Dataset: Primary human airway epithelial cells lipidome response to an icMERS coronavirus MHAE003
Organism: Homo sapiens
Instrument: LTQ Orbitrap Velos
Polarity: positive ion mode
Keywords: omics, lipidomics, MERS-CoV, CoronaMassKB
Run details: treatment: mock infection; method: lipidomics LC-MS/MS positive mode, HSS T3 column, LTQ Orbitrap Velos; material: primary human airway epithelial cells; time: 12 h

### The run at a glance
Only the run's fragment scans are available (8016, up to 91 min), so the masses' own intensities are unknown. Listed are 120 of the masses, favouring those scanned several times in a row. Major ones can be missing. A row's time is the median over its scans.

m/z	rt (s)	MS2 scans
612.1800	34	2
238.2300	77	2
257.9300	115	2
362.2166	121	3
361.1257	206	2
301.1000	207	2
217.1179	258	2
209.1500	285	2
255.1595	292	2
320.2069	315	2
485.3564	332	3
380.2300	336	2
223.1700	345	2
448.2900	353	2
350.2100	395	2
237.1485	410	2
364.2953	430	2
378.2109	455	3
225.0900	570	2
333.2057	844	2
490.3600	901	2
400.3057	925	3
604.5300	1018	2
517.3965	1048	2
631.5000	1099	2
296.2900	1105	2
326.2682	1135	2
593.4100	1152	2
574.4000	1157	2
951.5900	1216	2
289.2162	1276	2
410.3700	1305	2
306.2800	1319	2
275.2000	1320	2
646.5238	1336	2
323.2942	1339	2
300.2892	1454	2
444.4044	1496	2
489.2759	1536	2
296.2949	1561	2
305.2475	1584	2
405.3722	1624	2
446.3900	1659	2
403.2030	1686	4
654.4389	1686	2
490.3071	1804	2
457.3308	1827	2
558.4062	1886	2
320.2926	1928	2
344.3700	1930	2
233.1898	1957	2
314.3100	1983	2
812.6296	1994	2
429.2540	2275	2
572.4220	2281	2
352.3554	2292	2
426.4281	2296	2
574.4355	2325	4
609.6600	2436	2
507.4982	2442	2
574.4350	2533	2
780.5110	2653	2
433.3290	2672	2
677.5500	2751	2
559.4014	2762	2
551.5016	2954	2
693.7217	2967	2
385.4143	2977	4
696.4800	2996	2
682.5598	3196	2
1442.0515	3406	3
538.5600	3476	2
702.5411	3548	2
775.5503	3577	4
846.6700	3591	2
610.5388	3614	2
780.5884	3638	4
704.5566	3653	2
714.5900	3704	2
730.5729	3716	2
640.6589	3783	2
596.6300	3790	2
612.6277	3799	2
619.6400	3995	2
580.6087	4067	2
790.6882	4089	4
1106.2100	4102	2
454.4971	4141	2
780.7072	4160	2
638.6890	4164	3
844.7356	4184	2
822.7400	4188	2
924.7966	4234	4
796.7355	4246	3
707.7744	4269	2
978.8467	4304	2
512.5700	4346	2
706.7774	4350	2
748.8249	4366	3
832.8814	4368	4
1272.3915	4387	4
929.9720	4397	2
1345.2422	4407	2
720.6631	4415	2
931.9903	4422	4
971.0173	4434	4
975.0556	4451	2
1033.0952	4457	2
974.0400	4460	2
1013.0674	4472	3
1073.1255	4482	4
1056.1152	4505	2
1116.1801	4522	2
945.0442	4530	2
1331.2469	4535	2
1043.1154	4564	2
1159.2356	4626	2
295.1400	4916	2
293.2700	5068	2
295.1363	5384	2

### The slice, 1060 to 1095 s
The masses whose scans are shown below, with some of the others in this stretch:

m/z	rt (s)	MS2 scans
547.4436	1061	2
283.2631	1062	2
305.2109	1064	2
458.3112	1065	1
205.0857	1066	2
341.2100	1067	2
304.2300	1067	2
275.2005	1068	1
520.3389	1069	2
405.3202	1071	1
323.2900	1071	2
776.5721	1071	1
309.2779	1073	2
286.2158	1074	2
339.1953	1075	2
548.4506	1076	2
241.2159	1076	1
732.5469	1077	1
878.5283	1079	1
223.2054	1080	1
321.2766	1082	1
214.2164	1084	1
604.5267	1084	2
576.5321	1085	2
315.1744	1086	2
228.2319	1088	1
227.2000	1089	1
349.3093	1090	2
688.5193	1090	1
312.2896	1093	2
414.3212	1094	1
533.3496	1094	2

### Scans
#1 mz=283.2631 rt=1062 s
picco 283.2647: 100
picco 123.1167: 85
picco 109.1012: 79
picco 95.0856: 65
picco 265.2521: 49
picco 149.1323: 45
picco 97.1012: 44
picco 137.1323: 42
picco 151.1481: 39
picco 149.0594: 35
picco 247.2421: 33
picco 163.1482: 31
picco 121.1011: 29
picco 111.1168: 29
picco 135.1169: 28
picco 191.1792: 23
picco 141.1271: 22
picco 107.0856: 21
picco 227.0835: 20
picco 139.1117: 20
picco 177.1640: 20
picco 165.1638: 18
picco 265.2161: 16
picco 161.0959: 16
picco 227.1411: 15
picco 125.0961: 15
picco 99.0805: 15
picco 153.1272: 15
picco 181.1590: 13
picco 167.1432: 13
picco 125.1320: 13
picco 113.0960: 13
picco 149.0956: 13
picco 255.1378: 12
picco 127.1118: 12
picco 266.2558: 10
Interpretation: Likely formula C18H34O2 ([M+H]+, ion C18H35O2+).
Peak formulas, by exact mass: 95.0856: C7H11+ | 97.1012: C7H13+ | 99.0805: C6H11O+ | 107.0856: C8H11+ | 109.1012: C8H13+ | 111.1168: C8H15+ | 113.0960: C7H13O+ | 121.1011: C9H13+ | 123.1167: C9H15+ | 125.0961: C8H13O+ | 125.1320: C9H17+ | 127.1118: C8H15O+ | 135.1169: C10H15+ | 137.1323: C10H17+ | 139.1117: C9H15O+ | 141.1271: C9H17O+ | 149.1323: C11H17+ | 151.1481: C11H19+ | 153.1272: C10H17O+ | 165.1638: C12H21+ | 167.1432: C11H19O+ | 181.1590: C12H21O+ | 247.2421: C18H31+ loss of 2 H2O | 265.2521: C18H33O+ loss of H2O | 283.2647: C18H35O2+ precursor

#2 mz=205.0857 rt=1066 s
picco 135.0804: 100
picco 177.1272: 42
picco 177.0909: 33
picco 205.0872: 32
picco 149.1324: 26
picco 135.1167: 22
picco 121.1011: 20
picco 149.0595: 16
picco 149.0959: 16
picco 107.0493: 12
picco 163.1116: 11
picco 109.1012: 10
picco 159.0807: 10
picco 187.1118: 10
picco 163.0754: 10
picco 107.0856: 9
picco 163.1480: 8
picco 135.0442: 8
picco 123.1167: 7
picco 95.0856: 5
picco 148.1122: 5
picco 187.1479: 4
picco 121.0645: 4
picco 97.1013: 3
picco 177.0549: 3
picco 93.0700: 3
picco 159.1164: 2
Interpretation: Composition C12H13O3+; not identified further.
Peak formulas, by exact mass: 107.0493: C7H7O+ loss of C5H6O2 | 107.0856: C8H11+ loss of C4H2O3 | 121.1011: C9H13+ loss of C3O3 | 135.0442: C8H7O2+ loss of C4H6O | 135.0804: C9H11O+ loss of C3H2O2 | 149.0595: C9H9O2+ loss of C3H4O | 149.0959: C10H13O+ loss of C2O2 | 159.0807: C11H11O+ loss of CH2O2 | 163.0754: C10H11O2+ loss of C2H2O | 177.0909: C11H13O2+ loss of CO | 205.0872: C12H13O3+ precursor

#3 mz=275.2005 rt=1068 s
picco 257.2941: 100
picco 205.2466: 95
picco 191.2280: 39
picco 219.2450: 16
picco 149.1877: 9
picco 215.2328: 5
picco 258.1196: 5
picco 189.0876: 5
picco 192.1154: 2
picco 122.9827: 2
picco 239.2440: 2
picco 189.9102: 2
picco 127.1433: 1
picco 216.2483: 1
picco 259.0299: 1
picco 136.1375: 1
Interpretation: Tentative composition C18H27O2+. This scan alone may not settle the call. Some main peaks are unassigned, so the spectrum may be mixed.

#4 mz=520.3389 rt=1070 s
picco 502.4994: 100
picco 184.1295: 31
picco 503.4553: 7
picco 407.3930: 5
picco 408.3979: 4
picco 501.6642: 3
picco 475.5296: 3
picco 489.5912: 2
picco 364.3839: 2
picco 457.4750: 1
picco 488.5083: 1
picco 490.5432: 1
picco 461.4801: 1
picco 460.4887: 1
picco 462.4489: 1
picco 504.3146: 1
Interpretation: Composition C26H51NO7P+; not identified further. This scan alone may not settle the call. Some main peaks are unassigned, so the spectrum may be mixed.

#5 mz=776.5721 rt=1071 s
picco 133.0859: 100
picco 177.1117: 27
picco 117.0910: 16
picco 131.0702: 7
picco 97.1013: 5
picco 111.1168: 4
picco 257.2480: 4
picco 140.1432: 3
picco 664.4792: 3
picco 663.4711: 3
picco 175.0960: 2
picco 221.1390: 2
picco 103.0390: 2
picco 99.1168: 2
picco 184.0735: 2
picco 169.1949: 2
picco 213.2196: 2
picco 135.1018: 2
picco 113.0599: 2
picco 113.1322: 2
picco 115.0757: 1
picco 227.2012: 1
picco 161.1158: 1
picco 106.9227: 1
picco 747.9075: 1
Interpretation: [M+NH4]+ of C38H78O14; a weak lead is CCCCCCCCCCCCOCCOCCOCCOCCOCCOCCOCCOCCOCCOCCOCCOCCOCCO or something close to it. Class: Organooxygen compounds.
Peak formulas, by exact mass: 97.1013: C7H13+ | 117.0910: C6H13O2+ | 131.0702: C6H11O3+ | 133.0859: C6H13O3+ | 177.1117: C8H17O4+

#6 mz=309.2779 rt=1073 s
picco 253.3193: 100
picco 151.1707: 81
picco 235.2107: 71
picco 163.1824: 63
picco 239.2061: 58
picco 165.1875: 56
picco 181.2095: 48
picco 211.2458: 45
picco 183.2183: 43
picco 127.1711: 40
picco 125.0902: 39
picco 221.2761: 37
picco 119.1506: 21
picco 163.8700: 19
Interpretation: Tentative composition C20H37O2+. This scan alone may not settle the call. Some main peaks are unassigned, so the spectrum may be mixed.

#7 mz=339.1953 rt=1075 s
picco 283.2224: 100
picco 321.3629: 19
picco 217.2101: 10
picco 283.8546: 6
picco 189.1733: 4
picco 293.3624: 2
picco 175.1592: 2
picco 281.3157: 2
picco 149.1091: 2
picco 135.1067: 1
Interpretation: Composition C22H27O3+; not identified further. This scan alone may not settle the call. Some main peaks are unassigned, so the spectrum may be mixed.

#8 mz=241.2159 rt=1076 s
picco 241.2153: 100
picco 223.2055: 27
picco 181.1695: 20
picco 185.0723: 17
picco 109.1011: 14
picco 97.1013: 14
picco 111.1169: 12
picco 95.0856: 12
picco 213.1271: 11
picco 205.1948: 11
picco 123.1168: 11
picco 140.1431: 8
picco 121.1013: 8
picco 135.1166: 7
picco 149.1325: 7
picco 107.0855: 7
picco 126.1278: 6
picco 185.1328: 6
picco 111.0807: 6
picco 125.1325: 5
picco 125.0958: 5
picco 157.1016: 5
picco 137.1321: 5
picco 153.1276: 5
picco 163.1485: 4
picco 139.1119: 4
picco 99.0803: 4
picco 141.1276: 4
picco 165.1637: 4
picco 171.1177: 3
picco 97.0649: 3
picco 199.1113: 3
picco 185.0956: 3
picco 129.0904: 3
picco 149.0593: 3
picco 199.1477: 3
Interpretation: Likely formula C15H28O2 ([M+H]+, ion C15H29O2+).
Peak formulas, by exact mass: 95.0856: C7H11+ | 97.0649: C6H9O+ | 97.1013: C7H13+ | 99.0803: C6H11O+ | 107.0855: C8H11+ | 109.1011: C8H13+ | 111.0807: C7H11O+ | 111.1169: C8H15+ | 121.1013: C9H13+ | 123.1168: C9H15+ | 125.0958: C8H13O+ | 125.1325: C9H17+ | 129.0904: C7H13O2+ | 137.1321: C10H17+ | 139.1119: C9H15O+ | 141.1276: C9H17O+ | 153.1276: C10H17O+ loss of C5H12O | 163.1485: C12H19+ | 165.1637: C12H21+ loss of C3H8O2 | 205.1948: C15H25+ loss of 2 H2O | 223.2055: C15H27O+ loss of H2O | 241.2153: C15H29O2+ precursor

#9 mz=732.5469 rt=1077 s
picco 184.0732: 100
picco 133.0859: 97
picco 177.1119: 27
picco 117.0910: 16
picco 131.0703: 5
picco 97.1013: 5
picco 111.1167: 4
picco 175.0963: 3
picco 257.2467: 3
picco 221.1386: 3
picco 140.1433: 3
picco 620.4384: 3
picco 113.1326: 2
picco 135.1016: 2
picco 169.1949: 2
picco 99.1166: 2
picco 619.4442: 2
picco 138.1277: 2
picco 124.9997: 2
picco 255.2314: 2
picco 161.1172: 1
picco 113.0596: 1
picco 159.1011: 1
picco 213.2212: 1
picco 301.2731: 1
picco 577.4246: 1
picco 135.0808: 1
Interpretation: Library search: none. Ranked ion formulas (unconfirmed): C40H79NO8P+, score 0.22.

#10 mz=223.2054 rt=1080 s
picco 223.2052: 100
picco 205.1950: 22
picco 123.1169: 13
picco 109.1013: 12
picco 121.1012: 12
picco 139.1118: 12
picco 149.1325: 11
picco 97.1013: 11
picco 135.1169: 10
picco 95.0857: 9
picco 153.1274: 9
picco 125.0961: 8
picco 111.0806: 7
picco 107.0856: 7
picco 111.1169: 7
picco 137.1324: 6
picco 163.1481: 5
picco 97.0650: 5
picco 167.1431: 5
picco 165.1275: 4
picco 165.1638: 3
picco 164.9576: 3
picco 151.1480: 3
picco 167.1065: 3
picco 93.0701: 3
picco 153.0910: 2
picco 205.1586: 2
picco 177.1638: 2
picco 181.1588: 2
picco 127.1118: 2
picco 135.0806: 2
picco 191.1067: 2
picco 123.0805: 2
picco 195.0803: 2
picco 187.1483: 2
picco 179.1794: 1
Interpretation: Comes out with scan 8, and together they fit one molecule, C15H28O2, as [M+H]+ there and [M+H-H2O]+ here. That would make the ion C15H27O+.
Peak formulas, by exact mass: 93.0701: C7H9+ | 95.0857: C7H11+ | 97.0650: C6H9O+ | 97.1013: C7H13+ | 107.0856: C8H11+ | 109.1013: C8H13+ | 111.0806: C7H11O+ | 111.1169: C8H15+ | 121.1012: C9H13+ | 123.0805: C8H11O+ | 123.1169: C9H15+ | 125.0961: C8H13O+ loss of C7H14 | 127.1118: C8H15O+ loss of C7H12 | 135.1169: C10H15+ loss of C5H12O | 137.1324: C10H17+ loss of C5H10O | 139.1118: C9H15O+ loss of C6H12 | 149.1325: C11H17+ loss of C4H10O | 151.1480: C11H19+ loss of C4H8O | 153.1274: C10H17O+ loss of C5H10 | 163.1481: C12H19+ loss of C3H8O | 165.1275: C11H17O+ loss of C4H10 | 165.1638: C12H21+ loss of C3H6O | 167.1431: C11H19O+ loss of C4H8 | 177.1638: C13H21+ loss of C2H6O | 179.1794: C13H23+ loss of C2H4O | 181.1588: C12H21O+ loss of C3H6 | 205.1950: C15H25+ loss of H2O | 223.2052: C15H27O+ precursor

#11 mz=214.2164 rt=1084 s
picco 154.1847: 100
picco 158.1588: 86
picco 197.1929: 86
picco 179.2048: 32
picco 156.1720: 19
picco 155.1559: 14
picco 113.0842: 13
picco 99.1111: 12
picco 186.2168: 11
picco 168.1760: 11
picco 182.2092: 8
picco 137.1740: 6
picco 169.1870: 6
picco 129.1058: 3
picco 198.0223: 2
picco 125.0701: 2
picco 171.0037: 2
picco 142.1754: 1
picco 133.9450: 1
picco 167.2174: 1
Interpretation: Tentative composition C13H28NO+. This scan alone may not settle the call. Some main peaks are unassigned, so the spectrum may be mixed.

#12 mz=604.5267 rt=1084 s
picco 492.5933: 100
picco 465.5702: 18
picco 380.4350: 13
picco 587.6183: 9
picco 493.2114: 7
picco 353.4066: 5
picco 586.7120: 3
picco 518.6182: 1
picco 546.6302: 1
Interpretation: Likely inorganic or metal-containing ion. This scan alone may not settle the call.

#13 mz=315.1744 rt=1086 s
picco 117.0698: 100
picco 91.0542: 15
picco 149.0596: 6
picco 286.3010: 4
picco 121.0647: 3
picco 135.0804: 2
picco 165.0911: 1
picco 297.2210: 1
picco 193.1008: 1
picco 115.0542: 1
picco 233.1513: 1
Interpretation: Tentative composition C23H23O+.
Peak formulas, by exact mass: 91.0542: C7H7+ | 117.0698: C9H9+

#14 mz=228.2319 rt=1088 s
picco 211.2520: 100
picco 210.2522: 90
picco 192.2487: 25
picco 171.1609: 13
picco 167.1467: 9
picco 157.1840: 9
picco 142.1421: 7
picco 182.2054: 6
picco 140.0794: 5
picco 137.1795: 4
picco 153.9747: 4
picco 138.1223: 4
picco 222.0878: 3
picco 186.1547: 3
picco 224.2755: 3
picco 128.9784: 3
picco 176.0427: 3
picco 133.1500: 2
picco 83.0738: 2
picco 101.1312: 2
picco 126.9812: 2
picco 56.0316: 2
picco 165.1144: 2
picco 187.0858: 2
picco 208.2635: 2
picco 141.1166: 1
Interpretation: Tentative composition C14H30NO+. Some main peaks are unassigned, so the spectrum may be mixed.

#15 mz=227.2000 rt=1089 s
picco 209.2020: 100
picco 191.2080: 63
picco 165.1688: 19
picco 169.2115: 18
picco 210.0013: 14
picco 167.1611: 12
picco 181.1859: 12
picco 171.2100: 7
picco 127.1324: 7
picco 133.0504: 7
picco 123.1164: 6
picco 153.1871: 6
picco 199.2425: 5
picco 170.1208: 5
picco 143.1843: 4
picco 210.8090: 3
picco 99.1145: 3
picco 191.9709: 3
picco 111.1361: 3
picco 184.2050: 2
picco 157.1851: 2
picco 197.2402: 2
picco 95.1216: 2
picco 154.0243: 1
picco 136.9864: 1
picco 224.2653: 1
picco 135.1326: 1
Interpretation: Tentative composition C14H27O2+. Some main peaks are unassigned, so the spectrum may be mixed.

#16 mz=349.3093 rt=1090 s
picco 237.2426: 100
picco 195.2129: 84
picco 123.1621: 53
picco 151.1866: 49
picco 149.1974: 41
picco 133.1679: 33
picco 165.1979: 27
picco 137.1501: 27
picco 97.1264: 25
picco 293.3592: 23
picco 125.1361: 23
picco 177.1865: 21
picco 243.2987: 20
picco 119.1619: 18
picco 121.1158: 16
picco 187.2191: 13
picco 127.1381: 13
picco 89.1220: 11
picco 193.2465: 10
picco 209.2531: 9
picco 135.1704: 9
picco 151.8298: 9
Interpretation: Composition C23H41O2+; not identified further. This scan alone may not settle the call. Some main peaks are unassigned, so the spectrum may be mixed.

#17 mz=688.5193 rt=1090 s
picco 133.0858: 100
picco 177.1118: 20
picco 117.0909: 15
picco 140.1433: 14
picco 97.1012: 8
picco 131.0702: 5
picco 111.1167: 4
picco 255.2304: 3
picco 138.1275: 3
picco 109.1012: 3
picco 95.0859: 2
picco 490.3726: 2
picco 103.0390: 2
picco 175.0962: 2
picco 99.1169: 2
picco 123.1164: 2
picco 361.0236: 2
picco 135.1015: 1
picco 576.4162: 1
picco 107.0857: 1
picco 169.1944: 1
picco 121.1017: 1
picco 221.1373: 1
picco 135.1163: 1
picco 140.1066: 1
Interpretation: [M+NH4]+ of C34H70O12; a weak lead is CCCCCCCCCCCCOCCOCCOCCOCCOCCOCCOCCOCCOCCOCCOCCO or something close to it.
Peak formulas, by exact mass: 97.1012: C7H13+ | 117.0909: C6H13O2+ | 131.0702: C6H11O3+ | 133.0858: C6H13O3+ | 177.1118: C8H17O4+

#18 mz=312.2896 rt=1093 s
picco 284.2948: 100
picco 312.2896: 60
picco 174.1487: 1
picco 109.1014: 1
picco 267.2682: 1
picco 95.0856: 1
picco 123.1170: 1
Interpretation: Likely formula C19H37NO2 ([M+H]+, ion C19H38NO2+).
Peak formulas, by exact mass: 284.2948: C18H38NO+ loss of CO | 312.2896: C19H38NO2+ precursor
Ranked candidates for C19H37NO2 [M+H]+: N-formyloctadecanamide, CCCCCCCCCCCCCCCCCC(=O)NC=O, p=19% | none of these, p=81%

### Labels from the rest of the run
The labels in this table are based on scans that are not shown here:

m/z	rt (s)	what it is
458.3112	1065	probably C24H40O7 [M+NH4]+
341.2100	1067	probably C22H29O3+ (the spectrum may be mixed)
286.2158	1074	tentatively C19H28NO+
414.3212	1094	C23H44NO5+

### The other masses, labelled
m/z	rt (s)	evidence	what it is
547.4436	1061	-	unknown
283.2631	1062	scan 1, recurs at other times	probably C18H34O2 [M+H]+ (perhaps background, or a peak's tail)
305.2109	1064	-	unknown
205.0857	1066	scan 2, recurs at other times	C12H13O3+ (perhaps background, or a peak's tail)
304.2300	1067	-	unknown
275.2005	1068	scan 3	tentatively C18H27O2+ (the spectrum may be mixed)
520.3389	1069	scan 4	probably C26H51NO7P+ (the spectrum may be mixed)
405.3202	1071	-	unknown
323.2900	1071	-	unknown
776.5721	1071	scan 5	tentatively CCCCCCCCCCCCOCCOCCOCCOCCOCCOCCOCCOCCOCCOCCOCCOCCOCCO or an isomer, C38H78O14 [M+NH4]+, usually a lab contaminant
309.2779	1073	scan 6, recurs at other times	tentatively C20H37O2+ (the spectrum may be mixed) (perhaps background, or a peak's tail)
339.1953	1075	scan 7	probably C22H27O3+ (the spectrum may be mixed)
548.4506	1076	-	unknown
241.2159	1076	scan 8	probably C15H28O2 [M+H]+
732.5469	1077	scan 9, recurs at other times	unknown (perhaps background, or a peak's tail)
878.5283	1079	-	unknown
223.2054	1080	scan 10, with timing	probably [M+H-H2O]+ of the molecule that gives 241.2159 (C15H28O2)
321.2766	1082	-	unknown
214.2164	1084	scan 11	tentatively C13H28NO+ (the spectrum may be mixed)
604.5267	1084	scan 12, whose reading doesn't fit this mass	unknown
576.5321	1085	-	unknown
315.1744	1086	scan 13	tentatively C23H23O+
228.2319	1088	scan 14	tentatively C14H30NO+ (the spectrum may be mixed)
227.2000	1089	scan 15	tentatively C14H27O2+ (the spectrum may be mixed)
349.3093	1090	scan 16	probably C23H41O2+ (the spectrum may be mixed)
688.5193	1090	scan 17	tentatively CCCCCCCCCCCCOCCOCCOCCOCCOCCOCCOCCOCCOCCOCCOCCO or an isomer, C34H70O12 [M+NH4]+, usually a lab contaminant
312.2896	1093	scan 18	probably C19H37NO2 [M+H]+
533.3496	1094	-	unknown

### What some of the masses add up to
- At 1076 s, 2 masses probably come from one molecule, C15H28O2: 241.2159 [M+H]+ and 223.2054 [M+H-H2O]+.